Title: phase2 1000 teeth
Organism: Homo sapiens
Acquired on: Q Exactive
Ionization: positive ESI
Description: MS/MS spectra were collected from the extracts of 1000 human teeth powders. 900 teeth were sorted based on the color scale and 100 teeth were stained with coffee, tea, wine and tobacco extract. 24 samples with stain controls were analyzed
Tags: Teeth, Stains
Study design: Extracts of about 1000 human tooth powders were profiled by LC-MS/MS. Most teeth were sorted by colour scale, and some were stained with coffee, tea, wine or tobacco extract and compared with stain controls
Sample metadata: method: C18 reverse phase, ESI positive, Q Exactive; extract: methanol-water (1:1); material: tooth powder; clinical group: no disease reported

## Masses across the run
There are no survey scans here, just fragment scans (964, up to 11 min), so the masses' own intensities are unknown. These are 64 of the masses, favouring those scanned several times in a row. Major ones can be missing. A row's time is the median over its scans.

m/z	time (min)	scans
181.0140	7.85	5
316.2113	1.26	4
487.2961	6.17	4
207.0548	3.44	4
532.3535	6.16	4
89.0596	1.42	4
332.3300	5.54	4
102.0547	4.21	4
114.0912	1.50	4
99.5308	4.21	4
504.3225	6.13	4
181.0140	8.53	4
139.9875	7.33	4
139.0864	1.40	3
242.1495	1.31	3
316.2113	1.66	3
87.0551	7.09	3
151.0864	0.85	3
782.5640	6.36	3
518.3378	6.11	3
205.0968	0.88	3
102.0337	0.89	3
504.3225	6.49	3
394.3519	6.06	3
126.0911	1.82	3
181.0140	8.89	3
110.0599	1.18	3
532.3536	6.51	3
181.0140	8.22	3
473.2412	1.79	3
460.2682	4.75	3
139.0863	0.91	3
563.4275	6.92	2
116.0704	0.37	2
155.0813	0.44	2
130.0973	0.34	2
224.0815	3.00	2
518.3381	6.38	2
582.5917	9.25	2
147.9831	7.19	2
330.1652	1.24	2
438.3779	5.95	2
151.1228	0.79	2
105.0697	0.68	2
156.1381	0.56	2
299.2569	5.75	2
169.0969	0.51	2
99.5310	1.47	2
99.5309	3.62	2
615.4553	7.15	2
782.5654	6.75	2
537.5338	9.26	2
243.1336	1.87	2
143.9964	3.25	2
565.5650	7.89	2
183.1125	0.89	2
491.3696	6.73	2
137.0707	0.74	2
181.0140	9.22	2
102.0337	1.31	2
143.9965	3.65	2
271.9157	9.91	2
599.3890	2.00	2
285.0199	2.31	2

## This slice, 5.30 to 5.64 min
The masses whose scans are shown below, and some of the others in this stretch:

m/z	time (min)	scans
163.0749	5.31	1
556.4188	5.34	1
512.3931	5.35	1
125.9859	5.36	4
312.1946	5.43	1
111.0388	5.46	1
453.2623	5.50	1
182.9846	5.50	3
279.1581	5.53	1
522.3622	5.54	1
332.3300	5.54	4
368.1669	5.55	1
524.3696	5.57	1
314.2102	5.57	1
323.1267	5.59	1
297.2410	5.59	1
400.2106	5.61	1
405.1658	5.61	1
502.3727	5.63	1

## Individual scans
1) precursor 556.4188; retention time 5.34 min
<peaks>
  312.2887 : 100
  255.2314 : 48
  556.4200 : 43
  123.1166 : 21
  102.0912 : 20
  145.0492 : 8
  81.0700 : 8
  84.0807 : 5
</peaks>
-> Likely formula C31H57NO7 ([M+H]+, ion C31H58NO7+).
Structure candidates for C31H57NO7 [M+H]+, most likely first:
CCCCCCCCCCCCCC(=O)OCCN1C(C)(C)CC(OC(=O)CCC(=O)OCCO)CC1(C)C (in silico) 18%
something else 82%
Peak assignments:
556.4200 = precursor
312.2887 = C19H38NO2+
255.2314 = C16H31O2+
145.0492 = C6H9O4+
123.1166 = C9H15+
102.0912 = C5H12NO+
84.0807 = C5H10N+
81.0700 = C6H9+

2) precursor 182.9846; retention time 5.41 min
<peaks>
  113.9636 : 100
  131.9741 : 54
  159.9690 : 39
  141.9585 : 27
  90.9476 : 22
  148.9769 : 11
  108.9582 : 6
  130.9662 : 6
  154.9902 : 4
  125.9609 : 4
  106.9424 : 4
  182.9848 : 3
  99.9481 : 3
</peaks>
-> Likely iron adduct ion: FeC5H7N2O2+.

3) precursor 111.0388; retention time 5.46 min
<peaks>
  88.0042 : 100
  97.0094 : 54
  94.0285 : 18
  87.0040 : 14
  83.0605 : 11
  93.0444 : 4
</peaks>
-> No confident match or formula.

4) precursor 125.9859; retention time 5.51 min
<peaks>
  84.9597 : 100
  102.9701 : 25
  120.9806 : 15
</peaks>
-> Likely calcium adduct ion: CaC3H4NO2+.

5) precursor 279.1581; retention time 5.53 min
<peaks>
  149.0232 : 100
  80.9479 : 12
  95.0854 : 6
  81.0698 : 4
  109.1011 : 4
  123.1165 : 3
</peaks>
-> Tentatively Dibutyl phthalate, CCCCOC(=O)c1ccccc1C(=O)OCCCC or a related isomer (C16H22O4, [M+H]+). Likely class: Benzene and substituted derivatives.
Peak assignments:
149.0232 = C8H5O3+
109.1011 = C8H13+
95.0854 = C7H11+
81.0698 = C6H9+

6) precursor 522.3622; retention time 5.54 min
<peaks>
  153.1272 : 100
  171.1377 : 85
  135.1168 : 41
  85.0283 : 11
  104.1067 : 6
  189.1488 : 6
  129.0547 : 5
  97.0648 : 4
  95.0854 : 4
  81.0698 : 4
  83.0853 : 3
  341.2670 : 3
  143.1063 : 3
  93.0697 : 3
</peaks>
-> Likely Rha-C10-C10, CCCCCCCC(CC(=O)O)OC(=O)CC(CCCCCCC)OC1OC(C)C(O)C(O)C1O or a close isomer (C26H48O9, [M+NH4]+). Likely class: Fatty Acyls.
Peak assignments:
189.1488 = C10H21O3+
171.1377 = C10H19O2+
153.1272 = C10H17O+
135.1168 = C10H15+
129.0547 = C6H9O3+
97.0648 = C6H9O+
95.0854 = C7H11+
85.0283 = C4H5O2+

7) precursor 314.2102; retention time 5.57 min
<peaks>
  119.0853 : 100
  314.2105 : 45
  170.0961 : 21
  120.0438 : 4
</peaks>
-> Ion formula C20H28NO2+; adduct and structure open. This scan alone may not settle the call.
Peak assignments:
314.2105 = precursor
170.0961 = C12H12N+
119.0853 = C9H11+

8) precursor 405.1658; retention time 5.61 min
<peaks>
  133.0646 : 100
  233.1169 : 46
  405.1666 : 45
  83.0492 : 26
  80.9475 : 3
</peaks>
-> Best ion formula, uncertain: C23H26NaO5+. This scan alone may not settle the call.
Structure candidates for C23H26O5 [M+Na]+, most likely first:
COc1ccc(C2CC(=O)c3c(OC)cc(OC)c(CC=C(C)C)c3O2)cc1 13%
something else 87%
Peak assignments:
405.1666 = precursor
233.1169 = C14H17O3+
133.0646 = C9H9O+
83.0492 = C5H7O+

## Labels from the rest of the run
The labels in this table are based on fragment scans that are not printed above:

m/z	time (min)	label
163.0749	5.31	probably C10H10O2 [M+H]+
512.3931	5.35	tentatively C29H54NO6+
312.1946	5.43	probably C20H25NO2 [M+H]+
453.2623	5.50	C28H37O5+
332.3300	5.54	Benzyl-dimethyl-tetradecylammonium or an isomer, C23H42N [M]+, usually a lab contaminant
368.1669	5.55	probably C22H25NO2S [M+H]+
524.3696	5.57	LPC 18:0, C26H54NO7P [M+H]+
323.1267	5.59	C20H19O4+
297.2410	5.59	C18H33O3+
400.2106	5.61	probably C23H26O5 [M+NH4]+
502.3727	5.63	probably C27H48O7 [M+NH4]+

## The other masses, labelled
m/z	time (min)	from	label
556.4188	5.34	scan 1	probably C31H57NO7 [M+H]+
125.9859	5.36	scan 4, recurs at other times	probably a calcium adduct ion (perhaps background, or a peak's tail)
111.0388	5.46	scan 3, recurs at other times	not assigned (perhaps background, or a peak's tail)
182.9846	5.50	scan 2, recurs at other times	probably an iron adduct ion (perhaps background, or a peak's tail)
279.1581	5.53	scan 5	tentatively Dibutyl phthalate or an isomer, C16H22O4 [M+H]+, usually a lab contaminant
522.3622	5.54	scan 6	likely Rha-C10-C10 or an isomer, C26H48O9 [M+NH4]+
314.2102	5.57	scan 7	probably C20H28NO2+
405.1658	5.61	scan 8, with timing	probably [M+Na]+ of the molecule that gives 400.2106 (C23H26O5)

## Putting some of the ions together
- At 5.61 min, 2 masses probably come from one molecule, C23H26O5: 400.2106 [M+NH4]+ and 405.1658 [M+Na]+.